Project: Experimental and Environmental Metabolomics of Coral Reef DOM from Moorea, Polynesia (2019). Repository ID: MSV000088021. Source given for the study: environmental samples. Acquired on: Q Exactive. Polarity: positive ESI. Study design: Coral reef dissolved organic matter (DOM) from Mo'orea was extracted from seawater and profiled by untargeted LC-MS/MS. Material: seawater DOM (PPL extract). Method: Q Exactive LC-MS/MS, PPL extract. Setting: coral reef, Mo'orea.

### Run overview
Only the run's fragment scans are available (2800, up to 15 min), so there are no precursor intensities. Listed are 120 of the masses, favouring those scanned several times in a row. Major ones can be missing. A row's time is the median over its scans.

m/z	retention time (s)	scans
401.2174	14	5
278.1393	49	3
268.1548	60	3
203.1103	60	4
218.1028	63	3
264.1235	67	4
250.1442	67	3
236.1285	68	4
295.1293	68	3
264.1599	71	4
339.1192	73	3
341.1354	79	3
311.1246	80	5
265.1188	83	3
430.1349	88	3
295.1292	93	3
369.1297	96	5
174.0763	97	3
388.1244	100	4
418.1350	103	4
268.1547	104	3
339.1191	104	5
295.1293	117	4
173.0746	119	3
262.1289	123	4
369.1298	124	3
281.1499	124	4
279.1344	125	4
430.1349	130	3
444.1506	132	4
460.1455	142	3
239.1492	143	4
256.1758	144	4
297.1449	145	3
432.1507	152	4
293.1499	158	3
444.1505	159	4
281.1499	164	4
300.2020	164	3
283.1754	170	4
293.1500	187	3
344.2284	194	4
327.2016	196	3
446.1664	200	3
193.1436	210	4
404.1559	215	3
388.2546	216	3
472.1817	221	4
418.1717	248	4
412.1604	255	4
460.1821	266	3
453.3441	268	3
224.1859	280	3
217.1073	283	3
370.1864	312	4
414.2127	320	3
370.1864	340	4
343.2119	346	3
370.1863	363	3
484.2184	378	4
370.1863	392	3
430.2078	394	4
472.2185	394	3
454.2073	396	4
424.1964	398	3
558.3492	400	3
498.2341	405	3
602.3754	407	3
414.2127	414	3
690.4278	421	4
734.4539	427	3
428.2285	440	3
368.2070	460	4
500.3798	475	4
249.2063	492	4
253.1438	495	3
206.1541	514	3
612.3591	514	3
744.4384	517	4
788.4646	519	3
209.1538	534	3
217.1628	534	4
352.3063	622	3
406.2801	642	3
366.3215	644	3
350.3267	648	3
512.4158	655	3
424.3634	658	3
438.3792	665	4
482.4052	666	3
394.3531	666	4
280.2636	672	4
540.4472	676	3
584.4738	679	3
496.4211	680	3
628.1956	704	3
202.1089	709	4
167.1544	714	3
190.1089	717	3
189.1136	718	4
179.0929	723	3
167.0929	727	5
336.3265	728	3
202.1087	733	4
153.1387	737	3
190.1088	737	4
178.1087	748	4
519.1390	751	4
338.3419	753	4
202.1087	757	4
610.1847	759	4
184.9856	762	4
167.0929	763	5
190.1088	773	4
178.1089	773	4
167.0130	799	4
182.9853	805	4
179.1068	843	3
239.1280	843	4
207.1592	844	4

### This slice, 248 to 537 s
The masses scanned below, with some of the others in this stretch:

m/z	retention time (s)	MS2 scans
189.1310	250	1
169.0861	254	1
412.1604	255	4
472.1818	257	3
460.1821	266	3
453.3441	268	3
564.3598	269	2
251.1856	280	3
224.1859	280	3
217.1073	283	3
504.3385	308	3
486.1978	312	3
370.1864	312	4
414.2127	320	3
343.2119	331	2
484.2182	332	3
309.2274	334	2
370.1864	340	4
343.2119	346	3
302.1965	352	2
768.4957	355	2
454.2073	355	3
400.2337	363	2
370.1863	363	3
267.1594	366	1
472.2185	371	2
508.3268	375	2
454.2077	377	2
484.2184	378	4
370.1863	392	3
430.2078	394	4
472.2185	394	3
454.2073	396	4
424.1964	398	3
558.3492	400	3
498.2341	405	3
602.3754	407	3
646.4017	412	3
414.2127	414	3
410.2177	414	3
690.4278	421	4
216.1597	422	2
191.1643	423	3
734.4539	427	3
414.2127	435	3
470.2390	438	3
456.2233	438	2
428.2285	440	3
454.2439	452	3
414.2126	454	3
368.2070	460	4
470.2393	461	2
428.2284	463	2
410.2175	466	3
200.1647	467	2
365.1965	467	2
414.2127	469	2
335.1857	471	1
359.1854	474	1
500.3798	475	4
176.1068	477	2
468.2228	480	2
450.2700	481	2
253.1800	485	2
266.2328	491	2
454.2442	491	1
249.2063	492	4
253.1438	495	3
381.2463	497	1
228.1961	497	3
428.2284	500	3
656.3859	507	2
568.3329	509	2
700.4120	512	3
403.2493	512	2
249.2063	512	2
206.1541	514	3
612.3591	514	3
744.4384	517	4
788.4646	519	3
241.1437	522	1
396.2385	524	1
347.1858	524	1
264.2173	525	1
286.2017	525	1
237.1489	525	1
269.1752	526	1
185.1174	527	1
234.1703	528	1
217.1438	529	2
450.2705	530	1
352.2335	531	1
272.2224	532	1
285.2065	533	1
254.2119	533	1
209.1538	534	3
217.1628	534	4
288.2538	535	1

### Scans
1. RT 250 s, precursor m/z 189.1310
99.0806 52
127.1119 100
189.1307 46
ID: C10H21OS+; most likely C10H21OS as [M]+. No structure assigned. Confidence 0.81.
Chance of each structure for C10H21OS [M]+:
- 0.15 CCCCCC(=O)CC[S+](C)C (in silico)
- 0.85 something else
Peak formulas, by exact mass:
- 99.0806: C6H11O+ (loss of C4H10S)
- 127.1119: C8H15O+ (loss of C2H6S)
- 189.1307: precursor

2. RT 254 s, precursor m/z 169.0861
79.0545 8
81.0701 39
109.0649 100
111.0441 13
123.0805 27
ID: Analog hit: Vanylglycol | COc1cc(C(O)CO)ccc1O | [M+H-H2O]+ | delta +2.0157 | +H2. That gives C9H13O3+. Treat the relationship as a lead only.
Peak formulas, by exact mass:
- 79.0545: C6H7+ (loss of C3H6O3)
- 81.0701: C6H9+ (loss of C3H4O3)
- 109.0649: C7H9O+ (loss of C2H4O2)
- 111.0441: C6H7O2+ (loss of C3H6O)
- 123.0805: C8H11O+ (loss of CH2O2)

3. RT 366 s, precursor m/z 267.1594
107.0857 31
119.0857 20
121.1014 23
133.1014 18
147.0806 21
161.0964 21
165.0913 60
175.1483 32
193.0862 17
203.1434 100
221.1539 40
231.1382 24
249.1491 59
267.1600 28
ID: Level 3: related to the [M+H]+ ion of Terrecyclic Acid, C=C1C(=O)CC2C3CCC(C(=O)O)C12CC3(C)C, with +H2O (+18.0106 Da). Ion formula C15H23O4+. Treat the relationship as a lead only.
Peak formulas, by exact mass:
- 107.0857: C8H11+ (loss of C7H12O4)
- 119.0857: C9H11+ (loss of C6H12O4)
- 121.1014: C9H13+ (loss of C6H10O4)
- 133.1014: C10H13+ (loss of C5H10O4)
- 147.0806: C10H11O+ (loss of C5H12O3)
- 161.0964: C11H13O+ (loss of C4H10O3)
- 165.0913: C10H13O2+ (loss of C5H10O2)
- 175.1483: C13H19+ (loss of C2H4O4)
- 193.0862: C11H13O3+ (loss of C4H10O)
- 203.1434: C14H19O+ (loss of CH2O2 + H2O)
- 221.1539: C14H21O2+ (loss of CH2O2)
- 231.1382: C15H19O2+ (loss of 2 H2O)
- 249.1491: C15H21O3+ (loss of H2O)
- 267.1600: precursor

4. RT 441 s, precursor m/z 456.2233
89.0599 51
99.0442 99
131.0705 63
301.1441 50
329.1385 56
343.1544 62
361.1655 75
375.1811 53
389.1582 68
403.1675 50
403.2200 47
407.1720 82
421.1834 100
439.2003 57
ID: Ion formula C22H34NO9+; adduct and structure open. Confidence 1.00.
Peak formulas, by exact mass:
- 89.0599: C4H9O2+
- 99.0442: C5H7O2+
- 131.0705: C6H11O3+
- 329.1385: C19H21O5+
- 343.1544: C20H23O5+
- 361.1655: C20H25O6+
- 375.1811: C21H27O6+
- 403.2200: C19H33NO8+•
- 407.1720: C21H27O8+

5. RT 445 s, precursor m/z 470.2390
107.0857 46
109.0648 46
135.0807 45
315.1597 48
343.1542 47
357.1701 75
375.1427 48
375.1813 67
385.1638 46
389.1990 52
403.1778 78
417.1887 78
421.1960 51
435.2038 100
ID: C23H36NO9+; most likely C23H32O9 as [M+NH4]+. No structure assigned. Confidence 0.95.
Peak formulas, by exact mass:
- 107.0857: C8H11+
- 109.0648: C7H9O+
- 135.0807: C9H11O+
- 343.1542: C20H23O5+
- 357.1701: C21H25O5+
- 375.1813: C21H27O6+
- 385.1638: C22H25O6+

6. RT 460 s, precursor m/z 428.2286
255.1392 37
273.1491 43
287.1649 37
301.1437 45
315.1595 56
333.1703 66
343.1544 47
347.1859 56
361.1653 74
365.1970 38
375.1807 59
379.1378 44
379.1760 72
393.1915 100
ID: C21H34NO8+; most likely C21H30O8 as [M+NH4]+. No structure assigned. A better scan would help confirm this. Confidence 0.92.
Peak formulas, by exact mass:
- 287.1649: C18H23O3+
- 301.1437: C18H21O4+
- 315.1595: C19H23O4+
- 333.1703: C19H25O5+
- 343.1544: C20H23O5+
- 347.1859: C20H27O5+
- 361.1653: C20H25O6+
- 365.1970: C20H29O6+ (loss of CH5NO2)
- 375.1807: C21H27O6+ (loss of 2 H2O + NH3)
- 379.1760: C20H27O7+
- 393.1915: C21H29O7+ (loss of H2O + NH3)

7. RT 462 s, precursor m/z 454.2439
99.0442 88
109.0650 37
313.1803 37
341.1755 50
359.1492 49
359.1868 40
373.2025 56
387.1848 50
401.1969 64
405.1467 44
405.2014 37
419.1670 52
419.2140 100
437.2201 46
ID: Ion formula C23H36NO8+; adduct and structure open. Confidence 1.00.
Peak formulas, by exact mass:
- 99.0442: C5H7O2+
- 109.0650: C7H9O+
- 313.1803: C20H25O3+
- 341.1755: C21H25O4+
- 359.1492: C20H23O6+
- 359.1868: C21H27O5+
- 373.2025: C22H29O5+
- 401.1969: C23H29O6+ (loss of 2 H2O + NH3)

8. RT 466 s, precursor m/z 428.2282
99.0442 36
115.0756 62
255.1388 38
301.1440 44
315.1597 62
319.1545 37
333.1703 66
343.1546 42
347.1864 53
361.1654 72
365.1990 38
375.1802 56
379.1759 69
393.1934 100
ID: C21H34NO8+; most likely C21H30O8 as [M+NH4]+. No structure assigned. Confidence 0.95.
Peak formulas, by exact mass:
- 99.0442: C5H7O2+
- 115.0756: C6H11O2+
- 301.1440: C18H21O4+
- 315.1597: C19H23O4+
- 319.1545: C18H23O5+
- 333.1703: C19H25O5+
- 343.1546: C20H23O5+
- 347.1864: C20H27O5+
- 361.1654: C20H25O6+
- 375.1802: C21H27O6+ (loss of 2 H2O + NH3)
- 379.1759: C20H27O7+

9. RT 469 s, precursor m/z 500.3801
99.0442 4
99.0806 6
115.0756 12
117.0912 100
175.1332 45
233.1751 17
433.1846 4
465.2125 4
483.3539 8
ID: Likely PPG (8), CC(O)COC(C)COC(C)COC(C)COC(C)COC(C)COC(C)COC(C)CO (C24H50O9, [M+NH4]+). Confidence 0.74. Class: Organooxygen compounds.
Chance of each structure for C24H50O9 [M+NH4]+:
- 0.74 PPG (8), CC(O)COC(C)COC(C)COC(C)COC(C)COC(C)COC(C)COC(C)CO
- 0.05 OCCCOCCCOCCCOCCCOCCCOCCCOCCCOCCCO
- 0.04 CC(O)COC(C)COC(C)COC(C)COCC(C)OCC(C)OCC(C)OCC(C)O
- 0.17 something else
Peak formulas, by exact mass:
- 99.0442: C5H7O2+
- 99.0806: C6H11O+
- 115.0756: C6H11O2+
- 117.0912: C6H13O2+
- 175.1332: C9H19O3+
- 233.1751: C12H25O4+
- 483.3539: C24H51O9+ (loss of NH3)

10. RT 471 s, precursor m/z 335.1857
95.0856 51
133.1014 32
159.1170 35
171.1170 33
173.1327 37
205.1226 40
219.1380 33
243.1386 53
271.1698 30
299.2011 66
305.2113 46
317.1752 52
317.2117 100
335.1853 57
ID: Ion formula C19H27O5+; adduct and structure open. Confidence 1.00.
Peak formulas, by exact mass:
- 95.0856: C7H11+
- 133.1014: C10H13+
- 159.1170: C12H15+ (loss of C7H12O5)
- 171.1170: C13H15+ (loss of C6H12O5)
- 173.1327: C13H17+ (loss of C6H10O5)
- 205.1226: C13H17O2+ (loss of C6H10O3)
- 219.1380: C14H19O2+ (loss of C5H8O3)
- 243.1386: C16H19O2+ (loss of C3H8O3)
- 271.1698: C18H23O2+ (loss of CH2O2 + H2O)
- 317.1752: C19H25O4+ (loss of H2O)
- 335.1853: precursor

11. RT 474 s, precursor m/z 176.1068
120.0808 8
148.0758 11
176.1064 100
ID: C11H14NO+; most likely C11H13NO as [M+H]+. No structure assigned. A better scan would help confirm this. Confidence 0.82.
Peak formulas, by exact mass:
- 120.0808: C8H10N+ (loss of C3H4O)
- 148.0758: C9H10NO+ (loss of C2H4)
- 176.1064: precursor

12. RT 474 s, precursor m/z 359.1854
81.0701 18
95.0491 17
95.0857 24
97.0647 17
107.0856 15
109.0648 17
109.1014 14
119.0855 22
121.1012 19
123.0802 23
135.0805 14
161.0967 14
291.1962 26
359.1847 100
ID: Ion formula C21H27O5+; adduct and structure open. Confidence 0.99.
Peak formulas, by exact mass:
- 81.0701: C6H9+
- 95.0491: C6H7O+
- 95.0857: C7H11+
- 97.0647: C6H9O+
- 107.0856: C8H11+
- 109.0648: C7H9O+
- 109.1014: C8H13+
- 119.0855: C9H11+
- 121.1012: C9H13+
- 123.0802: C8H11O+
- 135.0805: C9H11O+
- 161.0967: C11H13O+ (loss of C10H14O4)
- 359.1847: precursor

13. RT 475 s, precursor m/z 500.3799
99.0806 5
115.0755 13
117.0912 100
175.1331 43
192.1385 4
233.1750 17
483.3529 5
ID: Likely PPG (8), CC(O)COC(C)COC(C)COC(C)COC(C)COC(C)COC(C)COC(C)CO (C24H50O9, [M+NH4]+). Confidence 0.77. Class: Organooxygen compounds.
Chance of each structure for C24H50O9 [M+NH4]+:
- 0.77 PPG (8), CC(O)COC(C)COC(C)COC(C)COC(C)COC(C)COC(C)COC(C)CO
- 0.05 OCCCOCCCOCCCOCCCOCCCOCCCOCCCOCCCO
- 0.04 CC(O)COC(C)COC(C)COC(C)COCC(C)OCC(C)OCC(C)OCC(C)O
- 0.14 something else
Peak formulas, by exact mass:
- 99.0806: C6H11O+
- 115.0755: C6H11O2+
- 117.0912: C6H13O2+
- 175.1331: C9H19O3+
- 192.1385: C12H18NO+
- 233.1750: C12H25O4+
- 483.3529: C24H51O9+ (loss of NH3)

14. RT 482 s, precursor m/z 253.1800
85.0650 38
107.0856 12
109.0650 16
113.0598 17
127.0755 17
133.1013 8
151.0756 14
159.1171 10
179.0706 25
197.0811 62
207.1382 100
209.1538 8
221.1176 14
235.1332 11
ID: C15H25O3+; most likely C15H24O3 as [M+H]+. No structure assigned. Confidence 0.81.
Peak formulas, by exact mass:
- 85.0650: C5H9O+ (loss of C10H16O2)
- 107.0856: C8H11+ (loss of C7H14O3)
- 109.0650: C7H9O+ (loss of C8H16O2)
- 113.0598: C6H9O2+ (loss of C9H16O)
- 127.0755: C7H11O2+ (loss of C8H14O)
- 133.1013: C10H13+ (loss of C5H12O3)
- 151.0756: C9H11O2+ (loss of C6H14O)
- 159.1171: C12H15+
- 207.1382: C13H19O2+ (loss of C2H6O)
- 209.1538: C13H21O2+ (loss of C2H4O)

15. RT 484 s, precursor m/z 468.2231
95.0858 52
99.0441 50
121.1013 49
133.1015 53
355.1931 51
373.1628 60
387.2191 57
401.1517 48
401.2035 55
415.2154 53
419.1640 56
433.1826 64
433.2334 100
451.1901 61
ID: Ion formula C23H34NO9+; adduct and structure open. A better scan would help confirm this. Confidence 0.97.
Peak formulas, by exact mass:
- 95.0858: C7H11+
- 99.0441: C5H7O2+
- 121.1013: C9H13+
- 133.1015: C10H13+
- 401.2035: C19H31NO8+•

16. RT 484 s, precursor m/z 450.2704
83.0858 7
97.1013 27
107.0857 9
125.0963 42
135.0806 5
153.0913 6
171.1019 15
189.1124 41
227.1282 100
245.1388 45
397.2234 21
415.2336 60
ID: Ion formula probably C21H40NO9+.
Peak formulas, by exact mass:
- 83.0858: C6H11+
- 97.1013: C7H13+
- 107.0857: C8H11+
- 125.0963: C8H13O+
- 135.0806: C9H11O+
- 153.0913: C9H13O2+
- 171.1019: C9H15O3+
- 189.1124: C9H17O4+
- 227.1282: C12H19O4+
- 245.1388: C12H21O5+
- 397.2234: C21H33O7+ (loss of 2 H2O + NH3)
- 415.2336: C21H35O8+ (loss of H2O + NH3)

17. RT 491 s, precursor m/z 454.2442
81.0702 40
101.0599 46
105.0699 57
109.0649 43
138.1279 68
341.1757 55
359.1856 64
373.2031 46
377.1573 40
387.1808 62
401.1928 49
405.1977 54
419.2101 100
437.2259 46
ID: Ion formula C23H36NO8+; adduct and structure open. Confidence 1.00.
Peak formulas, by exact mass:
- 81.0702: C6H9+
- 101.0599: C5H9O2+
- 105.0699: C8H9+
- 109.0649: C7H9O+
- 341.1757: C21H25O4+
- 359.1856: C21H27O5+
- 387.1808: C22H27O6+

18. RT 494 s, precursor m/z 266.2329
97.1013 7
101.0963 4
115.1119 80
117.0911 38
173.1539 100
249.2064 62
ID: Likely Tri(propylene glycol) butyl ether, CCCCOCC(C)OCC(C)OCC(C)O (C13H28O4, [M+NH4]+). Confidence 0.71. Class: Organooxygen compounds.
Chance of each structure for C13H28O4 [M+NH4]+:
- 0.71 Tri(propylene glycol) butyl ether, CCCCOCC(C)OCC(C)OCC(C)O
- 0.08 3-[3-(3-butoxypropoxy)propoxy]propan-1-ol, CCCCOCCCOCCCOCCCO
- 0.21 something else
Peak formulas, by exact mass:
- 97.1013: C7H13+
- 101.0963: C6H13O+
- 115.1119: C7H15O+ (*C(C)COCCCC)
- 117.0911: C6H13O2+ (*CC(C)OCC(C)O)
- 173.1539: C10H21O2+ (*C(C)COC(C)COCCCC)
- 249.2064: C13H29O4+ (loss of NH3)

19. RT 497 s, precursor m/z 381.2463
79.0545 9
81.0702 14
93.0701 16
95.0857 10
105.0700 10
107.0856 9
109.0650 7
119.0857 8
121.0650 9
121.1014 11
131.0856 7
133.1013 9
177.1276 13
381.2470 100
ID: Tentative formulas, best first: C22H37O3S+ 0.53. Under C22H37O3S+: assigned product ions: 177.1276 C12H17O+, 133.1013 C10H13+, 131.0856 C10H11+, 121.1014 C9H13+, 121.0650 C8H9O+, 119.0857 C9H11+, 109.0650 C7H9O+, 107.0856 C8H11+, 105.0700 C8H9+, 95.0857 C7H11+, 93.0701 C7H9+, 81.0702 C6H9+, 79.0545 C6H7+.

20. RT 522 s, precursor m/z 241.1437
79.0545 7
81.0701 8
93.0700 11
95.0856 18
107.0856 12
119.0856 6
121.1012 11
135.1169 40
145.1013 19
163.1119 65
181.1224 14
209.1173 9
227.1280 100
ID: C13H21O4+; most likely C13H20O4 as [M+H]+. No structure assigned. Confidence 0.99.
Peak formulas, by exact mass:
- 79.0545: C6H7+ (loss of C7H14O4)
- 81.0701: C6H9+ (loss of C7H12O4)
- 93.0700: C7H9+ (loss of C6H12O4)
- 95.0856: C7H11+ (loss of C6H10O4)
- 107.0856: C8H11+ (loss of C5H10O4)
- 119.0856: C9H11+ (loss of C4H10O4)
- 121.1012: C9H13+ (loss of C4H8O4)
- 135.1169: C10H15+ (loss of C3H6O4)
- 145.1013: C11H13+
- 163.1119: C11H15O+ (loss of C2H6O3)
- 181.1224: C11H17O2+ (loss of C2H4O2)
- 209.1173: C12H17O3+ (loss of CH4O)
- 227.1280: C12H19O4+ (loss of CH2)

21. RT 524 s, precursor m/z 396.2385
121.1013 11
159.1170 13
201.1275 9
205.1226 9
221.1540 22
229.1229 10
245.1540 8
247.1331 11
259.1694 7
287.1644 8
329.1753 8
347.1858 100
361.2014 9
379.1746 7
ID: C21H34NO6+; most likely C21H30O6 as [M+NH4]+. No structure assigned. Confidence 0.99.
Peak formulas, by exact mass:
- 121.1013: C9H13+
- 159.1170: C12H15+
- 201.1275: C14H17O+ (loss of C7H17NO5)
- 205.1226: C13H17O2+ (loss of C8H17NO4)
- 221.1540: C14H21O2+ (loss of C7H13NO4)
- 245.1540: C16H21O2+ (loss of C5H13NO4)
- 247.1331: C15H19O3+ (loss of C6H15NO3)
- 259.1694: C17H23O2+ (loss of C4H11NO4)
- 287.1644: C18H23O3+
- 329.1753: C20H25O4+
- 347.1858: C20H27O5+
- 361.2014: C21H29O5+ (loss of H2O + NH3)

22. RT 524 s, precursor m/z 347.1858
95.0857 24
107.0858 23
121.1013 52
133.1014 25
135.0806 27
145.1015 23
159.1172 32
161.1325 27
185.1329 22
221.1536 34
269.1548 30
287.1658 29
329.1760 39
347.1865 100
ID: Ion formula C20H27O5+; adduct and structure open. Confidence 1.00.
Peak formulas, by exact mass:
- 95.0857: C7H11+
- 107.0858: C8H11+
- 121.1013: C9H13+
- 133.1014: C10H13+
- 135.0806: C9H11O+
- 145.1015: C11H13+
- 159.1172: C12H15+ (loss of C8H12O5)
- 161.1325: C12H17+ (loss of C8H10O5)
- 185.1329: C14H17+ (loss of C6H10O5)
- 221.1536: C14H21O2+ (loss of C6H6O3)
- 269.1548: C18H21O2+ (loss of C2H6O3)
- 329.1760: C20H25O4+ (loss of H2O)
- 347.1865: precursor

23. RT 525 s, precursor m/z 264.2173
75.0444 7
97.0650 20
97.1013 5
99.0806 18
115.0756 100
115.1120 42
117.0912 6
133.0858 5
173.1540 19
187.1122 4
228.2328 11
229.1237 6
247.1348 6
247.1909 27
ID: C13H30NO4+; most likely C13H26O4 as [M+NH4]+. No structure assigned. Confidence 0.96.
Peak formulas, by exact mass:
- 75.0444: C3H7O2+ (loss of C10H23NO2)
- 97.0650: C6H9O+
- 97.1013: C7H13+
- 99.0806: C6H11O+
- 115.0756: C6H11O2+
- 115.1120: C7H15O+ (loss of C6H15NO3)
- 117.0912: C6H13O2+ (loss of C7H17NO2)
- 133.0858: C6H13O3+ (loss of C7H17NO)
- 173.1540: C10H21O2+ (loss of C3H9NO2)
- 247.1909: C13H27O4+ (loss of NH3)

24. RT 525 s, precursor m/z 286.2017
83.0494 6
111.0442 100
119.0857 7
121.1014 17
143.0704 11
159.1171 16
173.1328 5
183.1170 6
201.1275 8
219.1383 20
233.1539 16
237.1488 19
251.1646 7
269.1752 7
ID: Ion formula C15H28NO4+; adduct and structure open. Confidence 1.00.
Peak formulas, by exact mass:
- 83.0494: C5H7O+
- 111.0442: C6H7O2+ (loss of C9H21NO2)
- 119.0857: C9H11+
- 121.1014: C9H13+ (loss of C6H15NO4)
- 143.0704: C7H11O3+ (loss of C8H17NO)
- 159.1171: C12H15+
- 173.1328: C13H17+
- 183.1170: C14H15+
- 201.1275: C14H17O+
- 219.1383: C14H19O2+
- 233.1539: C15H21O2+ (loss of 2 H2O + NH3)
- 237.1488: C14H21O3+
- 251.1646: C15H23O3+ (loss of H2O + NH3)
- 269.1752: C15H25O4+ (loss of NH3)

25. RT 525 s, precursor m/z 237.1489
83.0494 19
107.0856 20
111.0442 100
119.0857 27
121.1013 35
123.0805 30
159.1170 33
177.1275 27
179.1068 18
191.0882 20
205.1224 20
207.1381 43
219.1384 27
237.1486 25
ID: Ion formula C14H21O3+; adduct and structure open. Confidence 1.00.
Peak formulas, by exact mass:
- 83.0494: C5H7O+ (loss of C9H14O2)
- 107.0856: C8H11+ (loss of C6H10O3)
- 111.0442: C6H7O2+ (loss of C8H14O)
- 119.0857: C9H11+ (loss of C5H10O3)
- 121.1013: C9H13+ (loss of C5H8O3)
- 123.0805: C8H11O+ (loss of C6H10O2)
- 159.1170: C12H15+ (loss of C2H6O3)
- 177.1275: C12H17O+ (loss of C2H4O2)
- 179.1068: C11H15O2+ (loss of C3H6O)
- 205.1224: C13H17O2+ (loss of CH4O)
- 207.1381: C13H19O2+ (loss of CH2O)
- 219.1384: C14H19O2+ (loss of H2O)
- 237.1486: precursor

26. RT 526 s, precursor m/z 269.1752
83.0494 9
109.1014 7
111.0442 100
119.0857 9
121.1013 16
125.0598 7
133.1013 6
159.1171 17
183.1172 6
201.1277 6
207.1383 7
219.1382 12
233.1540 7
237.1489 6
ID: C15H25O4+; most likely C15H24O4 as [M+H]+. No structure assigned. Confidence 0.75.
Peak formulas, by exact mass:
- 83.0494: C5H7O+ (loss of C10H18O3)
- 109.1014: C8H13+ (loss of C7H12O4)
- 111.0442: C6H7O2+ (loss of C9H18O2)
- 119.0857: C9H11+ (loss of C6H14O4)
- 121.1013: C9H13+ (loss of C6H12O4)
- 125.0598: C7H9O2+ (loss of C8H16O2)
- 133.1013: C10H13+ (loss of C5H12O4)
- 159.1171: C12H15+
- 183.1172: C14H15+
- 201.1277: C14H17O+
- 207.1383: C13H19O2+ (loss of C2H6O2)
- 219.1382: C14H19O2+
- 233.1540: C15H21O2+ (loss of 2 H2O)
- 237.1489: C14H21O3+ (loss of CH4O)

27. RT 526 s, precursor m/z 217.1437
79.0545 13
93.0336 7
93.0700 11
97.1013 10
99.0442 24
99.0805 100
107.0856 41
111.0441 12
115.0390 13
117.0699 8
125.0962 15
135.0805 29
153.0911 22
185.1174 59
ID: C11H21O4+; most likely C11H20O4 as [M+H]+. No structure assigned. Confidence 0.98.
Peak formulas, by exact mass:
- 79.0545: C6H7+
- 93.0336: C6H5O+
- 93.0700: C7H9+
- 97.1013: C7H13+ (loss of C4H8O4)
- 99.0442: C5H7O2+ (loss of C6H14O2)
- 99.0805: C6H11O+ (loss of C5H10O3)
- 107.0856: C8H11+
- 111.0441: C6H7O2+
- 115.0390: C5H7O3+ (loss of C6H14O)
- 117.0699: C9H9+
- 125.0962: C8H13O+ (loss of C3H8O3)
- 135.0805: C9H11O+
- 153.0911: C9H13O2+
- 185.1174: C10H17O3+ (loss of CH4O)

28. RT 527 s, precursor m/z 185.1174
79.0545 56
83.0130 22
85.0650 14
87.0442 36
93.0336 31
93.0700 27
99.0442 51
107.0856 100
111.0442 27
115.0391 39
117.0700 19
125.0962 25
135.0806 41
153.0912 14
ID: Ion formula C10H17O3+; adduct and structure open. Confidence 0.99.
Peak formulas, by exact mass:
- 79.0545: C6H7+ (loss of C4H10O3)
- 83.0130: C4H3O2+ (loss of C6H14O)
- 85.0650: C5H9O+ (loss of C5H8O2)
- 87.0442: C4H7O2+ (loss of C6H10O)
- 93.0336: C6H5O+
- 93.0700: C7H9+ (loss of C3H8O3)
- 99.0442: C5H7O2+ (loss of C5H10O)
- 107.0856: C8H11+ (loss of C2H6O3)
- 111.0442: C6H7O2+ (loss of C4H10O)
- 115.0391: C5H7O3+ (loss of C5H10)
- 117.0700: C9H9+
- 125.0962: C8H13O+ (loss of C2H4O2)
- 135.0806: C9H11O+
- 153.0912: C9H13O2+ (loss of CH4O)

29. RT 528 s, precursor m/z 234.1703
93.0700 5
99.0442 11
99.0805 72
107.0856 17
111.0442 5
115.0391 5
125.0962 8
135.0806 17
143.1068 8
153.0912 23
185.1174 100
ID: Elutes with scan 27, and together they fit one molecule, C11H20O4, as [M+H]+ there and [M+NH4]+ here. So this ion is probably C11H24NO4+.
Peak formulas, by exact mass:
- 93.0700: C7H9+
- 99.0442: C5H7O2+
- 99.0805: C6H11O+ (loss of C5H13NO3)
- 107.0856: C8H11+
- 111.0442: C6H7O2+
- 115.0391: C5H7O3+
- 125.0962: C8H13O+
- 135.0806: C9H11O+
- 143.1068: C8H15O2+ (loss of C3H9NO2)
- 153.0912: C9H13O2+
- 185.1174: C10H17O3+

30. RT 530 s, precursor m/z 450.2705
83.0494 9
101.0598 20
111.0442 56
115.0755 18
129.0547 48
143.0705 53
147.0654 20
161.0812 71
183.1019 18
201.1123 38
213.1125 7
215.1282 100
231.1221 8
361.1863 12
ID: C21H40NO9+; most likely C21H36O9 as [M+NH4]+. No structure assigned. Confidence 0.97.
Peak formulas, by exact mass:
- 83.0494: C5H7O+
- 101.0598: C5H9O2+
- 111.0442: C6H7O2+
- 115.0755: C6H11O2+
- 129.0547: C6H9O3+
- 143.0705: C7H11O3+
- 147.0654: C6H11O4+
- 161.0812: C7H13O4+
- 183.1019: C10H15O3+
- 201.1123: C10H17O4+
- 213.1125: C11H17O4+
- 215.1282: C11H19O4+
- 231.1221: C11H19O5+
- 361.1863: C17H29O8+ (loss of C4H11NO)

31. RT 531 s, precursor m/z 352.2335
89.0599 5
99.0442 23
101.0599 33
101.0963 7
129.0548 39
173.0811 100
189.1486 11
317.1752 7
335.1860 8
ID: C16H34NO7+; most likely C16H30O7 as [M+NH4]+. No structure assigned. Confidence 0.95.
Chance of each structure for C16H30O7 [M+NH4]+:
- 0.18 CCCCOCCOCCOCCOC(=O)CCCC(=O)OC (in silico)
- 0.82 something else
Peak formulas, by exact mass:
- 89.0599: C4H9O2+
- 99.0442: C5H7O2+
- 101.0599: C5H9O2+
- 101.0963: C6H13O+
- 129.0548: C6H9O3+
- 173.0811: C8H13O4+
- 189.1486: C10H21O3+ (loss of C6H13NO4)

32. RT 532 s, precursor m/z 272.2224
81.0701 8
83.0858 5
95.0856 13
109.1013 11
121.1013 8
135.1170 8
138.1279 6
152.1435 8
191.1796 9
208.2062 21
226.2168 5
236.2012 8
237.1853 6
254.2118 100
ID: C15H30NO3+; most likely C15H29NO3 as [M+H]+. No structure assigned. Confidence 0.98.
Chance of each structure for C15H29NO3 [M+H]+:
- 0.16 15-amino-15-oxopentadecanoic acid, NC(=O)CCCCCCCCCCCCCC(=O)O (in silico)
- 0.84 something else
Peak formulas, by exact mass:
- 81.0701: C6H9+ (loss of C9H21NO3)
- 83.0858: C6H11+ (loss of C9H19NO3)
- 95.0856: C7H11+ (loss of C8H19NO3)
- 109.1013: C8H13+ (loss of C7H17NO3)
- 121.1013: C9H13+
- 135.1170: C10H15+
- 138.1279: C9H16N+ (loss of C6H14O3)
- 152.1435: C10H18N+ (loss of C5H12O3)
- 191.1796: C14H23+
- 208.2062: C14H26N+ (loss of CH2O2 + H2O)
- 226.2168: C14H28NO+ (loss of CH2O2)
- 236.2012: C15H26NO+ (loss of 2 H2O)
- 237.1853: C15H25O2+ (loss of H2O + NH3)
- 254.2118: C15H28NO2+ (loss of H2O)

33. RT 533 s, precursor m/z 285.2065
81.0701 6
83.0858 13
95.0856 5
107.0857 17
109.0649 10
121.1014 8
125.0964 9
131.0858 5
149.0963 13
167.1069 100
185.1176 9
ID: Ion formula C16H29O4+; adduct and structure open. Confidence 0.99.
Peak formulas, by exact mass:
- 81.0701: C6H9+
- 83.0858: C6H11+
- 95.0856: C7H11+ (loss of C9H18O4)
- 107.0857: C8H11+ (loss of C8H18O4)
- 109.0649: C7H9O+ (loss of C9H20O3)
- 121.1014: C9H13+ (loss of C7H16O4)
- 125.0964: C8H13O+ (loss of C8H16O3)
- 131.0858: C10H11+
- 149.0963: C10H13O+
- 167.1069: C10H15O2+ (loss of C6H14O2)
- 185.1176: C10H17O3+ (loss of C6H12O)

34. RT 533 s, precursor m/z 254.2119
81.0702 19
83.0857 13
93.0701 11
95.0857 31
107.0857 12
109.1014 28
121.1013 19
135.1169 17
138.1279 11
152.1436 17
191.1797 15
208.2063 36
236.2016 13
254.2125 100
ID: Comes out with scan 32, and the two masses fit one molecule, C15H29NO3, as [M+H]+ there and [M+H-H2O]+ here. The ion is then C15H28NO2+.
Peak formulas, by exact mass:
- 81.0702: C6H9+ (loss of C9H19NO2)
- 83.0857: C6H11+ (loss of C9H17NO2)
- 93.0701: C7H9+ (loss of C8H19NO2)
- 95.0857: C7H11+ (loss of C8H17NO2)
- 107.0857: C8H11+ (loss of C7H17NO2)
- 109.1014: C8H13+ (loss of C7H15NO2)
- 121.1013: C9H13+ (loss of C6H15NO2)
- 135.1169: C10H15+ (loss of C5H13NO2)
- 138.1279: C9H16N+ (loss of C6H12O2)
- 152.1436: C10H18N+ (loss of C5H10O2)
- 191.1797: C14H23+ (loss of CH5NO2)
- 208.2063: C14H26N+ (loss of CH2O2)
- 236.2016: C15H26NO+ (loss of H2O)
- 254.2125: precursor

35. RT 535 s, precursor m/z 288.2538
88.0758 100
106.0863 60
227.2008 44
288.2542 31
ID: Neutral formula C16H33NO3 ([M+H]+); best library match Lauryl diethanolamide, SMILES C(CCC)CCCCCCCC(=O)N(CCO)CCO. Chain, branch and double-bond positions are not determined. Compound class: Lipids and lipid-like molecules > Fatty Acyls.
Peak formulas, by exact mass:
- 88.0758: C4H10NO+
- 106.0863: C4H12NO2+ (loss of C12H22O)
- 227.2008: C14H27O2+ (loss of C2H7NO)
- 288.2542: precursor

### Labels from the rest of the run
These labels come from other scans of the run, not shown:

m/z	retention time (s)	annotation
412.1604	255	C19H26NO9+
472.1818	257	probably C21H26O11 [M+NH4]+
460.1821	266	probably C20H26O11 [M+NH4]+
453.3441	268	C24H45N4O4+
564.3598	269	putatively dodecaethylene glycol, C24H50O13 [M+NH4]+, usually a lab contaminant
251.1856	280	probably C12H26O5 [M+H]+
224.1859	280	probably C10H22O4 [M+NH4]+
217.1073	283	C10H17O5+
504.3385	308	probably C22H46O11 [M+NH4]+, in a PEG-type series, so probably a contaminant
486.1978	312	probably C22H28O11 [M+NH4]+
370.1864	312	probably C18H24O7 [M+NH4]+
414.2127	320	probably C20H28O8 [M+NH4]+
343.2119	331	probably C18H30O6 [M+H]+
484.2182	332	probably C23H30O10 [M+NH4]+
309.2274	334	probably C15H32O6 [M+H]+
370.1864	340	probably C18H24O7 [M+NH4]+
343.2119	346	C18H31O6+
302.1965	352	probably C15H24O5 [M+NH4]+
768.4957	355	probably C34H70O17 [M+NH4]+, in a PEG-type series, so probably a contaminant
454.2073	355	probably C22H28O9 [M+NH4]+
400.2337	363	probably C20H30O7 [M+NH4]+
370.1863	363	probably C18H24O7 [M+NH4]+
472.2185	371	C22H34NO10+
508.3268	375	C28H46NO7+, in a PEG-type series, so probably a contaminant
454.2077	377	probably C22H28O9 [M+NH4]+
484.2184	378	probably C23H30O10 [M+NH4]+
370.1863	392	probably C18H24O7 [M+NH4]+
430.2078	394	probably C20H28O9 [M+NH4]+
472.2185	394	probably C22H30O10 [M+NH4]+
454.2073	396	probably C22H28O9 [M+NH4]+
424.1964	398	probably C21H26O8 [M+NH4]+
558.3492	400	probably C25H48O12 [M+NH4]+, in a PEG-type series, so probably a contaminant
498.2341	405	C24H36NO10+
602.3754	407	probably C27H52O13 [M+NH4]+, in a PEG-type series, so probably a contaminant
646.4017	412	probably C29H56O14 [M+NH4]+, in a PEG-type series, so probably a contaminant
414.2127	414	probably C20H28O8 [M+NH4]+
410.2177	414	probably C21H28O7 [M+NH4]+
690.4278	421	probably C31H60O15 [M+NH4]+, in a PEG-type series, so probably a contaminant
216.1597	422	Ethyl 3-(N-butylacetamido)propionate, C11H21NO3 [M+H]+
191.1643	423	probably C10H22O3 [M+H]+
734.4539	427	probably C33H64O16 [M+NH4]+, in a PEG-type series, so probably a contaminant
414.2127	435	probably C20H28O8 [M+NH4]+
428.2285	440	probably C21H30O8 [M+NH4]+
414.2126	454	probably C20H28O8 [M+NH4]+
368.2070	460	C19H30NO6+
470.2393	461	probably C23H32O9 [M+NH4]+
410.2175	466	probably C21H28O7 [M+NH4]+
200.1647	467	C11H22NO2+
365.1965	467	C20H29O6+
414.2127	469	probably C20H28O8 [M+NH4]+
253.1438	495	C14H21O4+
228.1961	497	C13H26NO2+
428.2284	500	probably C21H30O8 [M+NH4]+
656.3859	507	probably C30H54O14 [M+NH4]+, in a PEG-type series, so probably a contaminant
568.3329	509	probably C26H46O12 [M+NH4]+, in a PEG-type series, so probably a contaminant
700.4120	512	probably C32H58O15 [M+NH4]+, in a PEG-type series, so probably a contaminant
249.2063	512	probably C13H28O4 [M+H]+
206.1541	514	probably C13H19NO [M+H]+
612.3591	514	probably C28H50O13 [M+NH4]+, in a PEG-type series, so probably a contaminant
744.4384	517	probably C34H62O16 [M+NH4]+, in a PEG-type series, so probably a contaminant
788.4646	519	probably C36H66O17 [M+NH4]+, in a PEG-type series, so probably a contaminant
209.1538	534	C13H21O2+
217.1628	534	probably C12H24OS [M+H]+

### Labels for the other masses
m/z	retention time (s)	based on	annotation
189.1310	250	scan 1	probably C10H21OS [M]+
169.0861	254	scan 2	C9H13O3+
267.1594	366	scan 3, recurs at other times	C15H23O4+ (perhaps background, or a peak's tail)
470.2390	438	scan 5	probably C23H32O9 [M+NH4]+
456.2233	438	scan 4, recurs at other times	C22H34NO9+ (perhaps background, or a peak's tail)
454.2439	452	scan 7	C23H36NO8+
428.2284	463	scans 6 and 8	probably C21H30O8 [M+NH4]+
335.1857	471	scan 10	C19H27O5+
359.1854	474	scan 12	C21H27O5+
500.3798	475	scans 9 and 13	likely PPG (8), C24H50O9 [M+NH4]+, usually a lab contaminant
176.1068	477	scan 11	probably C11H13NO [M+H]+
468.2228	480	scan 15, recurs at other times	probably C23H34NO9+ (perhaps background, or a peak's tail)
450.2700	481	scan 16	tentatively C21H40NO9+
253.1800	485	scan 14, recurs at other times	probably C15H24O3 [M+H]+ (perhaps background, or a peak's tail)
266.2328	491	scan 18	likely Tri(propylene glycol) butyl ether, C13H28O4 [M+NH4]+, usually a lab contaminant
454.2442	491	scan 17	C23H36NO8+
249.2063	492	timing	probably [M+H]+ of the molecule that gives 266.2328 (likely Tri(propylene glycol) butyl ether), usually a lab contaminant
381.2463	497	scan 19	unlabelled
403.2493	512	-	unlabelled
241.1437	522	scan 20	probably C13H20O4 [M+H]+
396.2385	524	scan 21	probably C21H30O6 [M+NH4]+
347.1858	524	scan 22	C20H27O5+
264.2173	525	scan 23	probably C13H26O4 [M+NH4]+
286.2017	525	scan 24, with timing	probably [M+NH4]+ of the molecule that gives 269.1752 (C15H24O4)
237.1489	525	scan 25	C14H21O3+
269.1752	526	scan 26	probably C15H24O4 [M+H]+
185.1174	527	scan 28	C10H17O3+
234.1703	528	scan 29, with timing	probably [M+NH4]+ of the molecule that gives 217.1438 (C11H20O4)
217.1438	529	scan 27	probably C11H20O4 [M+H]+
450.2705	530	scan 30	probably C21H36O9 [M+NH4]+
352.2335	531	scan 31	probably C16H30O7 [M+NH4]+
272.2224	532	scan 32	probably C15H29NO3 [M+H]+
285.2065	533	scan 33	C16H29O4+
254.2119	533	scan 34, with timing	probably [M+H-H2O]+ of the molecule that gives 272.2224 (C15H29NO3)
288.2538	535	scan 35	putatively Lauryl diethanolamide or an isomer, C16H33NO3 [M+H]+, usually a lab contaminant

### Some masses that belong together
- At 491 s, 2 masses probably come from one molecule, likely Tri(propylene glycol) butyl ether (C13H28O4), usually a lab contaminant: 266.2328 [M+NH4]+ and 249.2063 [M+H]+.
- At 526 s, 2 masses probably come from one molecule, C15H24O4: 269.1752 [M+H]+ and 286.2017 [M+NH4]+.
- At 529 s, 2 masses probably come from one molecule, C11H20O4: 217.1438 [M+H]+ and 234.1703 [M+NH4]+.
- At 532 s, 2 masses probably come from one molecule, C15H29NO3: 272.2224 [M+H]+ and 254.2119 [M+H-H2O]+.